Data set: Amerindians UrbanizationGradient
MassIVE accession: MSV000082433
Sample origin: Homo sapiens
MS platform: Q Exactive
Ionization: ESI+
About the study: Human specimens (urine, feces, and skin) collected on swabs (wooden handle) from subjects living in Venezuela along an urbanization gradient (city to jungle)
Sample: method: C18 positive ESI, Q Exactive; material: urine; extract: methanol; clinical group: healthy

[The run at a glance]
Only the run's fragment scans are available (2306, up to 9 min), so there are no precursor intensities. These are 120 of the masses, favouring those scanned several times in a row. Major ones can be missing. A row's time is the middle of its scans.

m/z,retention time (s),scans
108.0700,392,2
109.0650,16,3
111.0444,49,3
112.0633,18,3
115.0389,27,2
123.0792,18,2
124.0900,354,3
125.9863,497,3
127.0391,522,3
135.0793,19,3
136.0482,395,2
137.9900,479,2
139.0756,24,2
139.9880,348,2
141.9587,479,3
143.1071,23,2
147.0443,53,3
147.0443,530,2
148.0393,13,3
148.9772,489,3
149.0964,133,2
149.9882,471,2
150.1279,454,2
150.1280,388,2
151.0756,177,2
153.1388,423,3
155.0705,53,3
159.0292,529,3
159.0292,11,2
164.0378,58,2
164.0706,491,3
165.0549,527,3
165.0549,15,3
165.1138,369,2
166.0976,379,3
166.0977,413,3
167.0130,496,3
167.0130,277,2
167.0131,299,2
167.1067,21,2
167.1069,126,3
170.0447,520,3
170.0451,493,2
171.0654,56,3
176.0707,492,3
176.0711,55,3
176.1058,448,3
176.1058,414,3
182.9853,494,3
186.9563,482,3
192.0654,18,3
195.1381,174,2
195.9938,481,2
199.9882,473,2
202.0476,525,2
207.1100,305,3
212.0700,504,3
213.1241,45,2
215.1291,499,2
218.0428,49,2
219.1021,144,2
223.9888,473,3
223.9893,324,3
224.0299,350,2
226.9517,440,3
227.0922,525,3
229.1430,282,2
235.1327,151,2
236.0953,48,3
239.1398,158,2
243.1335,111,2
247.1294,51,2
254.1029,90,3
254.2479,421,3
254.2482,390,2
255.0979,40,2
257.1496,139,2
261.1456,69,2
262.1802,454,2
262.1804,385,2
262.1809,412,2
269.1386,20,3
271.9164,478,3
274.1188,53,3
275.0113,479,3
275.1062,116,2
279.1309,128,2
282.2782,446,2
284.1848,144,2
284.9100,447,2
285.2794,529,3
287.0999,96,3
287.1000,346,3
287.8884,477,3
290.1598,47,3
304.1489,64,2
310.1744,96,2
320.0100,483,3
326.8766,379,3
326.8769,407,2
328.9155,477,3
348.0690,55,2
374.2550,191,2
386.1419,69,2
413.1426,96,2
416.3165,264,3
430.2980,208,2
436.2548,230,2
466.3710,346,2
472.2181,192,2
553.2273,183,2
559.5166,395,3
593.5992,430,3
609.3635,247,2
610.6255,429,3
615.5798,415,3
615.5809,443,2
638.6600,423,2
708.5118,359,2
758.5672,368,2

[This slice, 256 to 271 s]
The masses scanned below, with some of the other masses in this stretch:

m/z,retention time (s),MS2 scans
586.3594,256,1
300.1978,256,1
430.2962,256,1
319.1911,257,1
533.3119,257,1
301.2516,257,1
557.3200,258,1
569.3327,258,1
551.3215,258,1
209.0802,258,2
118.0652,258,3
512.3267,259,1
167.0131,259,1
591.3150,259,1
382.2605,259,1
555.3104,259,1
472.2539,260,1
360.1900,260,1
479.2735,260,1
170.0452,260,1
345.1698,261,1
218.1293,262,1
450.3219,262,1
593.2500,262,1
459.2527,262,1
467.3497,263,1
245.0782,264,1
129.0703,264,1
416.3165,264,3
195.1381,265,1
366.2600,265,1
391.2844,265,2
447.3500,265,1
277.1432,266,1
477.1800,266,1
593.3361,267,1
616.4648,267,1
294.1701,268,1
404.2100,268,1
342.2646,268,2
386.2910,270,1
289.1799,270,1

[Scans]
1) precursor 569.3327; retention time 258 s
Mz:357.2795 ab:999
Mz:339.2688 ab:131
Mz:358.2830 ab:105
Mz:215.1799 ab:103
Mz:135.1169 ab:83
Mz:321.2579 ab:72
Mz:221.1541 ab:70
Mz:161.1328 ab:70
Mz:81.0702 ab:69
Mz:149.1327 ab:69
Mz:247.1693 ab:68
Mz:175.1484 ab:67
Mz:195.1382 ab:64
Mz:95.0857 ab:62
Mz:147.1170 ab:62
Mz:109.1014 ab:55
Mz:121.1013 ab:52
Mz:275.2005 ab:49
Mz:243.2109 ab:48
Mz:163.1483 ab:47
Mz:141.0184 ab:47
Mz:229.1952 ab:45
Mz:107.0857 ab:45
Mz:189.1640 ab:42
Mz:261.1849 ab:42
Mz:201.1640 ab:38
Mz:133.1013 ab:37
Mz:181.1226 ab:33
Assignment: [M+H]+ of C30H48O10; probably CC(CCC(=O)O)C1CCC2C3C(O)CC4CC(OC5OC(C(=O)O)C(O)C(O)C5O)CCC4(C)C3CCC12C or a near isomer. (p = 0.86).
Peak assignments:
  81.0702: C6H9+
  95.0857: C7H11+
  107.0857: C8H11+
  109.1014: C8H13+
  121.1013: C9H13+
  135.1169: C10H15+
  141.0184: C6H5O4+
  147.1170: C11H15+
  149.1327: C11H17+
  161.1328: C12H17+
  163.1483: C12H19+
  175.1484: C13H19+
  189.1640: C14H21+
  195.1382: C12H19O2+
  215.1799: C16H23+
  221.1541: C14H21O2+
  229.1952: C17H25+
  243.2109: C18H27+
  247.1693: C16H23O2+
  261.1849: C17H25O2+
  275.2005: C18H27O2+
  339.2688: C24H35O+
  357.2795: C24H37O2+

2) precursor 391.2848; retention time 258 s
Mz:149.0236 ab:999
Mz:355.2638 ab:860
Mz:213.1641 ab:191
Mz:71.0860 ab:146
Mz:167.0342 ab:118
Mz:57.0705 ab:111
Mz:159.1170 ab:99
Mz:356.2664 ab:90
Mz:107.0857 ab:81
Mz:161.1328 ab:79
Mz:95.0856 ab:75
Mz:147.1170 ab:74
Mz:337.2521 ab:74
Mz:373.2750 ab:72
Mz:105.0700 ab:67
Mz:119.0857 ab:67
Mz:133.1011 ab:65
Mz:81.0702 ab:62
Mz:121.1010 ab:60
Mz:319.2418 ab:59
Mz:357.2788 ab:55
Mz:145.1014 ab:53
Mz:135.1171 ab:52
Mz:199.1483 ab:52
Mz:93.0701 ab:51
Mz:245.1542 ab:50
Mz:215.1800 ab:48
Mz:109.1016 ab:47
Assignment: [M+H]+ of C24H38O4; probably 12-Ketolithocholic acid, CC(CCC(=O)O)C1CCC2C3CCC4CC(O)CCC4(C)C3CC(=O)C12C or a near isomer. (p = 0.74). Likely class: Steroids and steroid derivatives.
Possible structures for C24H38O4 [M+H]+ (probability):
  28% 12-Ketolithocholic acid, CC(CCC(=O)O)C1CCC2C3CCC4CC(O)CCC4(C)C3CC(=O)C12C
  12% 3beta-Hydroxy-11-oxo-5beta-cholan-24-oic Acid, CC(CCC(=O)O)C1CCC2C3CCC4CC(O)CCC4(C)C3C(=O)CC12C
  6% 3alpha,7beta-Dihydroxy-5beta-chol-22-en-24-oic Acid, CC(C=CC(=O)O)C1CCC2C3C(O)CC4CC(O)CCC4(C)C3CCC12C
  5% 7beta-Hydroxy-12-oxo-5beta-cholan-24-oic Acid, CC(CCC(=O)O)C1CCC2C3C(O)CC4CCCCC4(C)C3CC(=O)C12C
  49% not listed
Peak assignments:
  57.0705: C4H9+
  71.0860: C5H11+
  81.0702: C6H9+
  93.0701: C7H9+
  95.0856: C7H11+
  105.0700: C8H9+
  107.0857: C8H11+
  109.1016: C8H13+
  119.0857: C9H11+
  121.1010: C9H13+
  133.1011: C10H13+
  135.1171: C10H15+
  145.1014: C11H13+
  147.1170: C11H15+
  149.0236: C8H5O3+
  159.1170: C12H15+
  161.1328: C12H17+
  167.0342: C8H7O4+
  199.1483: C15H19+
  213.1641: C16H21+
  215.1800: C16H23+
  245.1542: C16H21O2+
  319.2418: C24H31+
  337.2521: C24H33O+ loss of 3 H2O
  355.2638: C24H35O2+ loss of 2 H2O
  373.2750: C24H37O3+ loss of H2O

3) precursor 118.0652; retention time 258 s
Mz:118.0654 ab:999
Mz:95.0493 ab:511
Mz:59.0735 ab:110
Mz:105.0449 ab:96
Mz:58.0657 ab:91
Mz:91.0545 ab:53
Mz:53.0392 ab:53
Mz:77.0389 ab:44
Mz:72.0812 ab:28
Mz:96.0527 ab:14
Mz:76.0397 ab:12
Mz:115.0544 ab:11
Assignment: The ion is C8H8N+.

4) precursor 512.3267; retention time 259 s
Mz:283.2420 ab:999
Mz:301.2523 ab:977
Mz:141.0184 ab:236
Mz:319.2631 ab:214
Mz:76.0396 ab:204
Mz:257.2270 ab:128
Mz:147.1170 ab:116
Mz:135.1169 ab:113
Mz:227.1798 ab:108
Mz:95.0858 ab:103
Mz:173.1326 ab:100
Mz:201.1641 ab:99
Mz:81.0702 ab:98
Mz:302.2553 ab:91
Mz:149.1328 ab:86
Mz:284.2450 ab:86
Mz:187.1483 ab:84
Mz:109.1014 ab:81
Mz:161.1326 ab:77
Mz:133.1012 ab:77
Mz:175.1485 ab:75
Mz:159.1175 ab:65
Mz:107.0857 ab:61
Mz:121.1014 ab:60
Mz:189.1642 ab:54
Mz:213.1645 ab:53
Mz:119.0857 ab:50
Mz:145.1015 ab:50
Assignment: By mass alone: 173.1326 C13H17+, 161.1326 C12H17+, 159.1175 C12H15+, 149.1328 C11H17+, 147.1170 C11H15+, 145.1015 C11H13+, 135.1169 C10H15+, 133.1012 C10H13+, 121.1014 C9H13+, 119.0857 C9H11+, 109.1014 C8H13+, 107.0857 C8H11+, 95.0858 C7H11+, 81.0702 C6H9+, 76.0396 C2H6NO2+. No confident formula. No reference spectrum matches.

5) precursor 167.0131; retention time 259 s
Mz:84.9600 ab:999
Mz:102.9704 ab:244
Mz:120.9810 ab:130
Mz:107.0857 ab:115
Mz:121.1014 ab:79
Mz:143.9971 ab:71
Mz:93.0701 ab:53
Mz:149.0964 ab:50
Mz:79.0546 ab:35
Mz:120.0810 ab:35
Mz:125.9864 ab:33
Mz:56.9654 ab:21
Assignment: Reads as inorganic or metal-containing ion. (p = 0.80)

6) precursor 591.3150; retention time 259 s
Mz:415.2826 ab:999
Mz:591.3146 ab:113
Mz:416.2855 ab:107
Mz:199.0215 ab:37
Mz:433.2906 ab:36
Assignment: Elutes with scan 1, and together they fit one molecule, C30H48O10, as [M+H]+ there and [M+Na]+ here. From this scan alone: Tentatively deoxycholic acid 3-glucuronide, CC(CCC(=O)O)C1CCC2C3CCC4CC(OC5OC(C(=O)O)C(O)C(O)C5O)CCC4(C)C3CC(O)C12C or a related isomer (C30H48O10, [M+Na]+). (p = 0.70). Likely class: Steroids and steroid derivatives.
Peak assignments:
  415.2826: C24H40NaO4+
  591.3146: C30H48NaO10+ (precursor)

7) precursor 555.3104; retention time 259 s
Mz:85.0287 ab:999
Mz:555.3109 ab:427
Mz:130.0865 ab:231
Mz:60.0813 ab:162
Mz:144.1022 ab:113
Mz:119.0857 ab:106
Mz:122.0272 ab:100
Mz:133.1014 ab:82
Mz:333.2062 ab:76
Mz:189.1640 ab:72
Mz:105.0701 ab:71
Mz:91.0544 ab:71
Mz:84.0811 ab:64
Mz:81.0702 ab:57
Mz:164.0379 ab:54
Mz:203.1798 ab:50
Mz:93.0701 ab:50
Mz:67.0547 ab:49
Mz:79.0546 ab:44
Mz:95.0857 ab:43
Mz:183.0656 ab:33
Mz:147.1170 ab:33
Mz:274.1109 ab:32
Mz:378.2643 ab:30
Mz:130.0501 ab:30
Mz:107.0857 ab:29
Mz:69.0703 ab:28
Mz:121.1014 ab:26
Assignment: By mass alone: 144.1022 C7H14NO2+, 133.1014 C10H13+, 130.0865 C6H12NO2+, 119.0857 C9H11+, 105.0701 C8H9+, 91.0544 C7H7+, 85.0287 C4H5O2+, 84.0811 C5H10N+, 81.0702 C6H9+, 60.0813 C3H10N+. Commonly read as 85.0287 (the acylcarnitine marker), though other structures fit. Ranked ion formulas (unconfirmed): C28H47N2O7S+ 0.26. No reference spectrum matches.

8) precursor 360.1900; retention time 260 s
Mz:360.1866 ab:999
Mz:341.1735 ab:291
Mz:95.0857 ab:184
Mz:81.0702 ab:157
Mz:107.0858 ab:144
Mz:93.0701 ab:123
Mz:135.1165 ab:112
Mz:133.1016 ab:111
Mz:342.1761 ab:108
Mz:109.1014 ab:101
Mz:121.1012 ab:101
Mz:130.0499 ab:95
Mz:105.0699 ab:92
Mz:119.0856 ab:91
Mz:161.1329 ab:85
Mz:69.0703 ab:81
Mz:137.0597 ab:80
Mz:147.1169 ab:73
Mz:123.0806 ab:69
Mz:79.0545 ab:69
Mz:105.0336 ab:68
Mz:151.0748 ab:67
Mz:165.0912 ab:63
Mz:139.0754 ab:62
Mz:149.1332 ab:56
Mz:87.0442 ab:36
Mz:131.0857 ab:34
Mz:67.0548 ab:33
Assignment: By mass alone: 161.1329 C12H17+, 149.1332 C11H17+, 147.1169 C11H15+, 135.1165 C10H15+, 133.1016 C10H13+, 131.0857 C10H11+, 130.0499 C5H8NO3+, 123.0806 C8H11O+, 121.1012 C9H13+, 119.0856 C9H11+, 109.1014 C8H13+, 107.0858 C8H11+, 105.0699 C8H9+, 95.0857 C7H11+, 93.0701 C7H9+, 87.0442 C4H7O2+, 81.0702 C6H9+, 79.0545 C6H7+, 69.0703 C5H9+, 67.0548 C5H7+. No confident formula. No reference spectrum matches.

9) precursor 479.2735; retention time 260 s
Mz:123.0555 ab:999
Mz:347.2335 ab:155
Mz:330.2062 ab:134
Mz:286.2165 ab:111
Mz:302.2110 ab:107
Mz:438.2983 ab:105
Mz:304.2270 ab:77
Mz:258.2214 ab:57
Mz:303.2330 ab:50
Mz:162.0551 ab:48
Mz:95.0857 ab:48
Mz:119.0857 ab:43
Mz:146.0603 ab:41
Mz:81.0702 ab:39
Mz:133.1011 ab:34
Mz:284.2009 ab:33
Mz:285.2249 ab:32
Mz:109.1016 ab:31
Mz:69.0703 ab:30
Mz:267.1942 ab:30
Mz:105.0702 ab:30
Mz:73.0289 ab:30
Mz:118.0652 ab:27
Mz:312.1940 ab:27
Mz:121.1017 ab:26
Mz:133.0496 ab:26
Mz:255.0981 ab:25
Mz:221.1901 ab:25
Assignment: Best ion formula, uncertain: C25H39N2O7+. (p = 0.59).
Peak assignments:
  95.0857: C7H11+
  119.0857: C9H11+
  123.0555: C6H7N2O+
  146.0603: C9H8NO+
  162.0551: C9H8NO2+
  258.2214: C18H28N+
  286.2165: C19H28NO+
  302.2110: C19H28NO2+
  303.2330: C20H31O2+
  304.2270: C19H30NO2+
  330.2062: C20H28NO3+
  347.2335: C20H31N2O3+

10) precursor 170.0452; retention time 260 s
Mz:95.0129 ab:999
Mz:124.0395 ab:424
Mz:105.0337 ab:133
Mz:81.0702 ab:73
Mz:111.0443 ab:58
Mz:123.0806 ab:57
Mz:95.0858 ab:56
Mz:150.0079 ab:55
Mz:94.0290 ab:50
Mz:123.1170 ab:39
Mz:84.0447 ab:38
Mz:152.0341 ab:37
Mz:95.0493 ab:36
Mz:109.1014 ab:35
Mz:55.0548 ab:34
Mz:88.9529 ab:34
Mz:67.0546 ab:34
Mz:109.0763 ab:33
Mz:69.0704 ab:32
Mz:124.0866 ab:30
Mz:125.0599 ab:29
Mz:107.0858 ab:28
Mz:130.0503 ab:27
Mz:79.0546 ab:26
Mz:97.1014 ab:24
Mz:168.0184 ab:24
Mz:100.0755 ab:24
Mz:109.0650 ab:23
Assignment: [M+H]+ of C7H7NO4; probably N-(2-furoyl)glycine, O=C(O)CNC(=O)c1ccco1 or a near isomer. (p = 0.79).
Possible structures for C7H7NO4 [M+H]+ (probability):
  42% N-(2-furoyl)glycine, O=C(O)CNC(=O)c1ccco1
  58% not listed
Peak assignments:
  94.0290: C5H4NO+ loss of C2H4O3
  95.0129: C5H3O2+ loss of C2H5NO2
  111.0443: C6H7O2+ loss of CHNO2
  124.0395: C6H6NO2+ loss of CH2O2

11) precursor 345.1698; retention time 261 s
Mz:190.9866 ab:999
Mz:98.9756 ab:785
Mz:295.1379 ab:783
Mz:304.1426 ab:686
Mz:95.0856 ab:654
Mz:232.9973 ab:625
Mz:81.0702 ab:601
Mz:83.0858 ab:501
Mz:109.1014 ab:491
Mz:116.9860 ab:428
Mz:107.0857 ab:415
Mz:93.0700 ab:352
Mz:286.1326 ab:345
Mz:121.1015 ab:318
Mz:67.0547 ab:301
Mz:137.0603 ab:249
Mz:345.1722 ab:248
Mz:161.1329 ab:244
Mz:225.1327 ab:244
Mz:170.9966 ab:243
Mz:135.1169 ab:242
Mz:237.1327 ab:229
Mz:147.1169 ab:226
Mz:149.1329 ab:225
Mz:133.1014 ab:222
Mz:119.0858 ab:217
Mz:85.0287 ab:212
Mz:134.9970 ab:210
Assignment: The ion is C20H25O5+.

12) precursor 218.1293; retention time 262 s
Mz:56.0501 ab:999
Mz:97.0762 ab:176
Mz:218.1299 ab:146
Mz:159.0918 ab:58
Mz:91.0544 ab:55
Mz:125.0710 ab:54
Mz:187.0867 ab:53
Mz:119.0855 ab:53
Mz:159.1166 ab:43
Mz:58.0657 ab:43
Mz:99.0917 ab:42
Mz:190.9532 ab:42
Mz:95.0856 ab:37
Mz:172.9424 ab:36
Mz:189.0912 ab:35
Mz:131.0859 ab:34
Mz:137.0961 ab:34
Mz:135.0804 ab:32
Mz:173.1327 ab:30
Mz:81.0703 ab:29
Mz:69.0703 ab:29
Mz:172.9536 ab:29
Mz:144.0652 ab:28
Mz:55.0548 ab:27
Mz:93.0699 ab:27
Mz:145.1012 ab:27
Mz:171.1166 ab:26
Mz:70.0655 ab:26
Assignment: Likely Noramidopyrine, CNc1c(C)n(C)n(-c2ccccc2)c1=O (C12H15N3O, [M+H]+). (p = 0.87). Likely class: Azoles.
Possible structures for C12H15N3O [M+H]+ (probability):
  87% Noramidopyrine, CNc1c(C)n(C)n(-c2ccccc2)c1=O
  13% not listed
Peak assignments:
  56.0501: C3H6N+
  58.0657: C3H8N+
  91.0544: C7H7+
  97.0762: C5H9N2+
  99.0917: C5H11N2+
  119.0855: C9H11+ loss of C3H5N3O
  125.0710: C6H9N2O+ loss of C6H7N
  159.0918: C10H11N2+ loss of C2H5NO
  187.0867: C11H11N2O+ loss of CH5N
  218.1299: C12H16N3O+ (precursor)

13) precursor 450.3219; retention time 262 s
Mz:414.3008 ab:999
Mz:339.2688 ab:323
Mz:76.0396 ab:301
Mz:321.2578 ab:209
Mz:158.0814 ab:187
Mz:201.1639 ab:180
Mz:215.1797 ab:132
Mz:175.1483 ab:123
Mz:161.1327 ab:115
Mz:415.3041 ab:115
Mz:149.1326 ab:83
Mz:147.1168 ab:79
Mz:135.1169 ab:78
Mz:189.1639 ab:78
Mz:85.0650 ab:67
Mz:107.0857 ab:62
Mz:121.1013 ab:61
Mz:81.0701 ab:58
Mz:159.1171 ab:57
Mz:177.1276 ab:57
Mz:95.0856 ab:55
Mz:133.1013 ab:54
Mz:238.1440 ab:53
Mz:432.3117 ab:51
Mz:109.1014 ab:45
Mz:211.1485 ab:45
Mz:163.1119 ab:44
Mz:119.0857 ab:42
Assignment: Putatively Glycoursodeoxycholic acid (C26H43NO5, [M+H]+): CC(CCC(=O)NCC(=O)O)C1CCC2C3C(O)CC4CC(O)CCC4(C)C3CCC12C. Compound class: Lipids and lipid-like molecules > Steroids and steroid derivatives.
Peak assignments:
  76.0396: C2H6NO2+
  81.0701: C6H9+
  85.0650: C5H9O+
  95.0856: C7H11+
  107.0857: C8H11+
  109.1014: C8H13+
  119.0857: C9H11+
  121.1013: C9H13+
  133.1013: C10H13+
  135.1169: C10H15+
  147.1168: C11H15+
  149.1326: C11H17+
  158.0814: C7H12NO3+ from *C(C)CCC(=O)NCC(=O)O
  159.1171: C12H15+
  161.1327: C12H17+
  163.1119: C11H15O+
  175.1483: C13H19+
  177.1276: C12H17O+
  189.1639: C14H21+
  201.1639: C15H21+
  211.1485: C16H19+
  215.1797: C16H23+
  238.1440: C13H20NO3+
  321.2578: C24H33+
  339.2688: C24H35O+
  414.3008: C26H40NO3+ loss of 2 H2O
  432.3117: C26H42NO4+ loss of H2O

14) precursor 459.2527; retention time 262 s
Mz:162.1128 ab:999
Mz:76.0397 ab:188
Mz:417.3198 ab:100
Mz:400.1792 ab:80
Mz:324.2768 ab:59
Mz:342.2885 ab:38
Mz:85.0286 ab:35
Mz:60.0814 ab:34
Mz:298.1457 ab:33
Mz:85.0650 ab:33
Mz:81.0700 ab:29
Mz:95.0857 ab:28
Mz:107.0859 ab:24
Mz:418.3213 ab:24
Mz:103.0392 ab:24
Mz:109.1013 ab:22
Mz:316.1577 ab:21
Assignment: By mass alone: 162.1128 C7H16NO3+, 76.0397 C2H6NO2+. Ranked ion formulas (unconfirmed): C22H39N2O6S+ 0.19. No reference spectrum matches.

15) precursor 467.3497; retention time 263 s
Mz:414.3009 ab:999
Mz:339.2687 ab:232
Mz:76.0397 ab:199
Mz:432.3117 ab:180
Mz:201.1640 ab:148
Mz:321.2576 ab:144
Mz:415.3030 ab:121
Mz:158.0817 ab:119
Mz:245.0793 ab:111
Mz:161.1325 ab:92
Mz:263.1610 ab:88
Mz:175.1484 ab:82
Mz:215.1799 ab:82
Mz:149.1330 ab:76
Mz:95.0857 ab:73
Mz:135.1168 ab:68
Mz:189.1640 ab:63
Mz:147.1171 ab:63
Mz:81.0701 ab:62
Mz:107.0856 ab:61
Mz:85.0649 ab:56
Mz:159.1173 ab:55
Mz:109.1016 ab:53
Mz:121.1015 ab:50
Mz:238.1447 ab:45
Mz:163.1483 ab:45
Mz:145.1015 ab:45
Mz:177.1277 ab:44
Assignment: Elutes with scan 13, and the two masses fit one molecule, C26H43NO5, as [M+H]+ there and [M+NH4]+ here. [M+NH4]+ of C26H43NO5; probably Glycoursodeoxycholic acid, CC(CCC(=O)NCC(=O)O)C1CCC2C3C(O)CC4CC(O)CCC4(C)C3CCC12C or a near isomer. (p = 0.82). Likely class: Steroids and steroid derivatives.
Peak assignments:
  76.0397: C2H6NO2+
  81.0701: C6H9+
  85.0649: C5H9O+
  95.0857: C7H11+
  107.0856: C8H11+
  109.1016: C8H13+
  121.1015: C9H13+
  135.1168: C10H15+
  145.1015: C11H13+
  147.1171: C11H15+
  149.1330: C11H17+
  158.0817: C7H12NO3+
  159.1173: C12H15+
  161.1325: C12H17+
  163.1483: C12H19+
  175.1484: C13H19+
  177.1277: C12H17O+
  189.1640: C14H21+
  201.1640: C15H21+
  215.1799: C16H23+
  238.1447: C13H20NO3+
  263.1610: C11H23N2O5+
  321.2576: C24H33+
  339.2687: C24H35O+
  414.3009: C26H40NO3+ loss of 2 H2O + NH3
  432.3117: C26H42NO4+ loss of H2O + NH3

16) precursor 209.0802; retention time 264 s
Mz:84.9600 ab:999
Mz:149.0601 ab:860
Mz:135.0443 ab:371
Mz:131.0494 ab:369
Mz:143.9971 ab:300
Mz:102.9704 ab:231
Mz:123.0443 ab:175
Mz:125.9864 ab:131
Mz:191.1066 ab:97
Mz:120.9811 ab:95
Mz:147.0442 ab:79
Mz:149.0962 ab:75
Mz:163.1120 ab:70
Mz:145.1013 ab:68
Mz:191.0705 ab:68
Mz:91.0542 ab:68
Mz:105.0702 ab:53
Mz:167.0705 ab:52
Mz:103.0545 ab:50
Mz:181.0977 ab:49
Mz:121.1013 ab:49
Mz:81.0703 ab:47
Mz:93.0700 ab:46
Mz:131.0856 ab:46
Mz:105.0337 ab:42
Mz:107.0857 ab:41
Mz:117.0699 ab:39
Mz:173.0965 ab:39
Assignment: Best ion formula, uncertain: C11H13O4+. The call may need more than this one scan. (p = 0.70).
Peak assignments:
  81.0703: C6H9+
  91.0542: C7H7+
  93.0700: C7H9+
  103.0545: C8H7+
  105.0337: C7H5O+
  105.0702: C8H9+
  107.0857: C8H11+
  121.1013: C9H13+ loss of C2O4
  123.0443: C7H7O2+ loss of C4H6O2
  131.0494: C9H7O+ loss of C2H6O3
  131.0856: C10H11+ loss of CH2O4
  135.0443: C8H7O2+ loss of C3H6O2
  147.0442: C9H7O2+ loss of C2H6O2
  149.0601: C9H9O2+ loss of C2H4O2
  167.0705: C9H11O3+ loss of C2H2O
  191.0705: C11H11O3+ loss of H2O

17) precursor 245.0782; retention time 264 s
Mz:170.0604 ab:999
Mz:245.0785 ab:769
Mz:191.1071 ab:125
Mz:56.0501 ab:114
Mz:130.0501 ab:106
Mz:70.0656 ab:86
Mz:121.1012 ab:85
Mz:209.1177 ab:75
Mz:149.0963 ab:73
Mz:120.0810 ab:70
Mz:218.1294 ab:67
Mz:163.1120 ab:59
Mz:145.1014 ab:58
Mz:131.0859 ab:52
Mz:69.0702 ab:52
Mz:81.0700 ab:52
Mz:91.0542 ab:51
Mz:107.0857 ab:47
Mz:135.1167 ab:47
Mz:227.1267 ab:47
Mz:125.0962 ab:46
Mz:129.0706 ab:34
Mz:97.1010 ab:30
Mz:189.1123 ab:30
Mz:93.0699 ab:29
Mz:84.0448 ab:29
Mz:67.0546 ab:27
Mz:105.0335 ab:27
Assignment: Best ion formula, uncertain: C12H14NaO4+. This scan alone may not settle the call. Much of the strong signal is not assigned to this ion.

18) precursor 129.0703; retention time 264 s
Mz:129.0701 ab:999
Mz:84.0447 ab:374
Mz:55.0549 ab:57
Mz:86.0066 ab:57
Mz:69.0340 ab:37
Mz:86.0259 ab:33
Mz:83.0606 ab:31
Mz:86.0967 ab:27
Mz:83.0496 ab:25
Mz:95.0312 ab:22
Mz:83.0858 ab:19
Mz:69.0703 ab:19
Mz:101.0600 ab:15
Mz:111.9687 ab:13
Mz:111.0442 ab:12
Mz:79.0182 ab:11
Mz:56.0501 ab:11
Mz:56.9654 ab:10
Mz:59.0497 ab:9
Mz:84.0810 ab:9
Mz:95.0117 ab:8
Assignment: Best ion formula, uncertain: C10H9+.

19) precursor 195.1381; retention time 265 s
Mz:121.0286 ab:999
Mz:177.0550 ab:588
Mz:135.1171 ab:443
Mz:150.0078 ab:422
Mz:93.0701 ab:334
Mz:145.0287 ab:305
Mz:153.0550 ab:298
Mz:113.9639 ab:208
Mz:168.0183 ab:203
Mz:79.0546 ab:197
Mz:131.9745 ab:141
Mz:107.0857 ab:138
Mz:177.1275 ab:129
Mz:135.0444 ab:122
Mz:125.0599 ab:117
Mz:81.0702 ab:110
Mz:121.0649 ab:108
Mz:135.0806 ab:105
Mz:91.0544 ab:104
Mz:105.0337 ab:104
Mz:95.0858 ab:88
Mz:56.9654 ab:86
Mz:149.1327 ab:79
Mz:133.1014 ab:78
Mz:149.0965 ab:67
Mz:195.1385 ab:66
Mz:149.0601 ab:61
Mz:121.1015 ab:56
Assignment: C12H19O2+; most likely C12H18O2 as [M+H]+. No structure assigned. Much of the strong signal is not assigned to this ion.

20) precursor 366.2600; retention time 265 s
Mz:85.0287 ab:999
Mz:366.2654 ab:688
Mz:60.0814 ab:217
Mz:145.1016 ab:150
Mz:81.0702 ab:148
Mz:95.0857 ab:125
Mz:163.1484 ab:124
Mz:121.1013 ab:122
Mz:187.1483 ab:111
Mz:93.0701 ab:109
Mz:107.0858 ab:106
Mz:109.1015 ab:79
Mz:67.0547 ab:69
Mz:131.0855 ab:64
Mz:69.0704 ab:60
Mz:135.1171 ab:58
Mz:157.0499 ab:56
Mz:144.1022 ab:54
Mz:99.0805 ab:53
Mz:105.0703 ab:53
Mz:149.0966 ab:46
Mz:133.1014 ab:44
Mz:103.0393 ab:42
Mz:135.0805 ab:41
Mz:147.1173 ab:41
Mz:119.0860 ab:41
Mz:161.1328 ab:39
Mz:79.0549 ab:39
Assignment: By mass alone: 163.1484 C12H19+, 145.1016 C11H13+, 144.1022 C7H14NO2+, 135.1171 C10H15+, 131.0855 C10H11+, 121.1013 C9H13+, 109.1015 C8H13+, 107.0858 C8H11+, 105.0703 C8H9+, 95.0857 C7H11+, 93.0701 C7H9+, 85.0287 C4H5O2+, 81.0702 C6H9+, 69.0704 C5H9+, 67.0547 C5H7+, 60.0814 C3H10N+. Commonly read as 85.0287 (the acylcarnitine marker), though other structures fit. Ranked ion formulas (unconfirmed): C16H36N3O6+ 0.40. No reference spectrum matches.

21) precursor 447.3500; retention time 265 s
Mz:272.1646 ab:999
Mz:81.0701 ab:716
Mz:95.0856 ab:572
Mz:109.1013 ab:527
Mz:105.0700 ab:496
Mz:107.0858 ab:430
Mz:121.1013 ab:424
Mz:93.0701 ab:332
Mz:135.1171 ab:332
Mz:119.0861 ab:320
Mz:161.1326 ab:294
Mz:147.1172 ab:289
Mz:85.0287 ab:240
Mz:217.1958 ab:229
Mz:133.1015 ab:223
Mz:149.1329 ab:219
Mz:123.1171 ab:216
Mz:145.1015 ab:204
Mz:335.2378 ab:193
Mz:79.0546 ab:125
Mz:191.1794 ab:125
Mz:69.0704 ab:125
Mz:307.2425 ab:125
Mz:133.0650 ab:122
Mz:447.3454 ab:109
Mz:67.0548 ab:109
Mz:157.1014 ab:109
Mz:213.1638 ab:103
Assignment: Best ion formula, uncertain: C28H47O4+. This scan alone may not settle the call. (p = 0.60).
Peak assignments:
  67.0548: C5H7+
  69.0704: C5H9+
  79.0546: C6H7+
  81.0701: C6H9+
  85.0287: C4H5O2+
  93.0701: C7H9+
  95.0856: C7H11+
  105.0700: C8H9+
  107.0858: C8H11+
  109.1013: C8H13+
  119.0861: C9H11+
  121.1013: C9H13+
  123.1171: C9H15+
  133.0650: C9H9O+
  133.1015: C10H13+
  135.1171: C10H15+
  145.1015: C11H13+
  147.1172: C11H15+
  149.1329: C11H17+
  157.1014: C12H13+
  161.1326: C12H17+
  191.1794: C14H23+
  213.1638: C16H21+
  217.1958: C16H25+
  447.3454: C28H47O4+ (precursor)

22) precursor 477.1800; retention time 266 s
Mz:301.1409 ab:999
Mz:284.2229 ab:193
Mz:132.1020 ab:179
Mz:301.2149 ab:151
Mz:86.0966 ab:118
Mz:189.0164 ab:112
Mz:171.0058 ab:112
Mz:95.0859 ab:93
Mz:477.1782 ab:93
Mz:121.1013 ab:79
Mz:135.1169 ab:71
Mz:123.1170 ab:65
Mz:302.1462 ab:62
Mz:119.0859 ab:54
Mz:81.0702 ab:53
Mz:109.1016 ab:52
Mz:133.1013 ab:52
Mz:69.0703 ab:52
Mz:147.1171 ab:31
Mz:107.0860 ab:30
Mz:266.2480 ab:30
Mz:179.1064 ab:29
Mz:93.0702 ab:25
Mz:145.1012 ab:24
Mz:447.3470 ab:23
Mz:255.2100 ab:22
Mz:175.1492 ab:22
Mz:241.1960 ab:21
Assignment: By mass alone: 135.1169 C10H15+, 133.1013 C10H13+, 123.1170 C9H15+, 121.1013 C9H13+, 119.0859 C9H11+, 109.1016 C8H13+, 95.0859 C7H11+, 86.0966 C5H12N+, 81.0702 C6H9+, 69.0703 C5H9+. Ranked ion formulas (unconfirmed): C18H35N2NaO7PS+ 0.19. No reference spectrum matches.

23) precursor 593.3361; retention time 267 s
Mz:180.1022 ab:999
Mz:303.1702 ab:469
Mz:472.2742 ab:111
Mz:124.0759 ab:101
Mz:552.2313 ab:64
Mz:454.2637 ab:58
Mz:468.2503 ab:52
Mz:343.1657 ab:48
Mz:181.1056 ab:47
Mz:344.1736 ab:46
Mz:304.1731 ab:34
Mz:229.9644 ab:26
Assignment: [M+H]+ of C33H44N4O6; best candidate, uncertain: Urobilinogen, CCC1=C(C)C(Cc2[nH]c(Cc3[nH]c(CC4NC(=O)C(C)=C4CC)c(C)c3CCC(=O)O)c(CCC(=O)O)c2C)NC1=O. (p = 0.69). Likely class: Tetrapyrroles and derivatives.
Possible structures for C33H44N4O6 [M+H]+ (probability):
  69% Urobilinogen, CCC1=C(C)C(Cc2[nH]c(Cc3[nH]c(CC4NC(=O)C(C)=C4CC)c(C)c3CCC(=O)O)c(CCC(=O)O)c2C)NC1=O
  6% CCC1=C(C)C(Cc2[nH]c(Cc3[nH]c(CC4NC(=O)C(CC)=C4C)c(C)c3CCC(=O)O)c(CCC(=O)O)c2C)NC1=O
  25% not listed
Peak assignments:
  124.0759: C7H10NO+
  180.1022: C10H14NO2+
  303.1702: C17H23N2O3+
  343.1657: C19H23N2O4+
  468.2503: C26H34N3O5+
  472.2742: C30H36N2O3+•

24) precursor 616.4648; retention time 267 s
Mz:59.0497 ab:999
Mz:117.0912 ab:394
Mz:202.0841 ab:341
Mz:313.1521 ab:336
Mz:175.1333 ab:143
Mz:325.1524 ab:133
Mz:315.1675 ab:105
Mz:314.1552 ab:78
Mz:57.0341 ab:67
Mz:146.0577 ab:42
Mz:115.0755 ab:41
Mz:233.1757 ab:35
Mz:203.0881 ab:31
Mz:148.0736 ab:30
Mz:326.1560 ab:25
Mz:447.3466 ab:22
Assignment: [M+NH4]+ of C30H62O11; best candidate, uncertain: PPG (10), CC(O)COC(C)COC(C)COC(C)COC(C)COC(C)COC(C)COC(C)COC(C)COC(C)CO. (p = 0.64). Likely class: Organooxygen compounds.
Possible structures for C30H62O11 [M+NH4]+ (probability):
  64% PPG (10), CC(O)COC(C)COC(C)COC(C)COC(C)COC(C)COC(C)COC(C)COC(C)COC(C)CO
  9% CC(O)COC(C)COC(C)COC(C)COC(C)COCC(C)OCC(C)OCC(C)OCC(C)OCC(C)O
  27% not listed
Peak assignments:
  57.0341: C3H5O+
  59.0497: C3H7O+
  115.0755: C6H11O2+
  117.0912: C6H13O2+
  175.1333: C9H19O3+
  315.1675: C15H25NO6+•

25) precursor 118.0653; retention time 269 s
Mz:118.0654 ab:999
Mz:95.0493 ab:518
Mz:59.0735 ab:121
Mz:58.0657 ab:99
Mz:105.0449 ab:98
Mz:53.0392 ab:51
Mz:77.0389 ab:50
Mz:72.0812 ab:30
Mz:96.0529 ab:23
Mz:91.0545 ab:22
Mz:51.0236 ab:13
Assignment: Best ion formula, uncertain: C8H8N+.

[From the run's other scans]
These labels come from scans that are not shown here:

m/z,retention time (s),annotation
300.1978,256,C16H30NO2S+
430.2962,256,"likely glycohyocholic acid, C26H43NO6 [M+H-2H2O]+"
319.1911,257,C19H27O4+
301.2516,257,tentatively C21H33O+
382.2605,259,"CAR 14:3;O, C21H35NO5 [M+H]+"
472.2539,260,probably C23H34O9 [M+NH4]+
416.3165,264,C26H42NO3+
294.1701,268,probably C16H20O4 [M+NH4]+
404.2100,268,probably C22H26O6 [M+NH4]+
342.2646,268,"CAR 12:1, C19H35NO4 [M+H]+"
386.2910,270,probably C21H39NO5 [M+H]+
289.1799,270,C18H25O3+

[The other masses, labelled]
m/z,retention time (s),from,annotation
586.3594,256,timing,probably [M+NH4]+ of the molecule that gives 569.3327 (C30H48O10)
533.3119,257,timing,probably [M+H-2H2O]+ of the molecule that gives 569.3327 (C30H48O10)
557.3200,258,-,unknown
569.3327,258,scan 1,"likely CC(CCC(=O)O)C1CCC2C3C(O)CC4CC(OC5OC(C(=O)O)C(O)C(O)C5O)CCC4(C)C3CCC12C or an isomer, C30H48O10 [M+H]+"
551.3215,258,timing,probably [M+H-H2O]+ of the molecule that gives 569.3327 (C30H48O10)
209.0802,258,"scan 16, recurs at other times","tentatively C11H13O4+ (perhaps background, or a peak's tail)"
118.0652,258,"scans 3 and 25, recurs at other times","probably C8H8N+ (perhaps background, or a peak's tail)"
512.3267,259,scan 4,unknown
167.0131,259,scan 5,probably an inorganic or metal-containing ion
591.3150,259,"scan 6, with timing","tentatively deoxycholic acid 3-glucuronide or an isomer, C30H48O10 [M+Na]+, though it may just be [M+Na]+ of the molecule that gives 569.3327 (C30H48O10)"
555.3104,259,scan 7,unknown
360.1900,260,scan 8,unknown
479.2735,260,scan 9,tentatively C25H39N2O7+
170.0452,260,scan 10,"likely N-(2-furoyl)glycine or an isomer, C7H7NO4 [M+H]+"
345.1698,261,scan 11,probably C20H25O5+
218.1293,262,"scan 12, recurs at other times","likely Noramidopyrine, C12H15N3O [M+H]+ (perhaps background, or a peak's tail)"
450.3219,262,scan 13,"putatively Glycoursodeoxycholic acid, C26H43NO5 [M+H]+"
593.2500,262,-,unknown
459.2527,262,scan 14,unknown
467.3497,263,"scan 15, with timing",probably [M+NH4]+ of the molecule that gives 450.3219 (putatively Glycoursodeoxycholic acid)
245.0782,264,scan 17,tentatively C12H14NaO4+ (the spectrum may be mixed)
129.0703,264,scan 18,tentatively C10H9+
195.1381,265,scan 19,probably C12H18O2 [M+H]+ (the spectrum may be mixed)
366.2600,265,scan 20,unknown
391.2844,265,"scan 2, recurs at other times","likely 12-Ketolithocholic acid or an isomer, C24H38O4 [M+H]+ (perhaps background, or a peak's tail)"
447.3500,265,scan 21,tentatively C28H47O4+
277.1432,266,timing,probably [M+H]+ of the molecule that gives 294.1701 (C16H20O4)
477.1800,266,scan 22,unknown
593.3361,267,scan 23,"tentatively Urobilinogen, C33H44N4O6 [M+H]+"
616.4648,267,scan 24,"tentatively PPG (10), C30H62O11 [M+NH4]+, usually a lab contaminant"

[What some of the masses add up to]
- At 258 s, 4 masses probably come from one molecule, likely CC(CCC(=O)O)C1CCC2C3C(O)CC4CC(OC5OC(C(=O)O)C(O)C(O)C5O)CCC4(C)C3CCC12C or an isomer (C30H48O10): 569.3327 [M+H]+, 586.3594 [M+NH4]+, 551.3215 [M+H-H2O]+ and 533.3119 [M+H-2H2O]+.
- At 262 s, 2 masses probably come from one molecule, putatively Glycoursodeoxycholic acid (C26H43NO5): 450.3219 [M+H]+ and 467.3497 [M+NH4]+.
- At 268 s, 2 masses probably come from one molecule, C16H20O4: 294.1701 [M+NH4]+ and 277.1432 [M+H]+.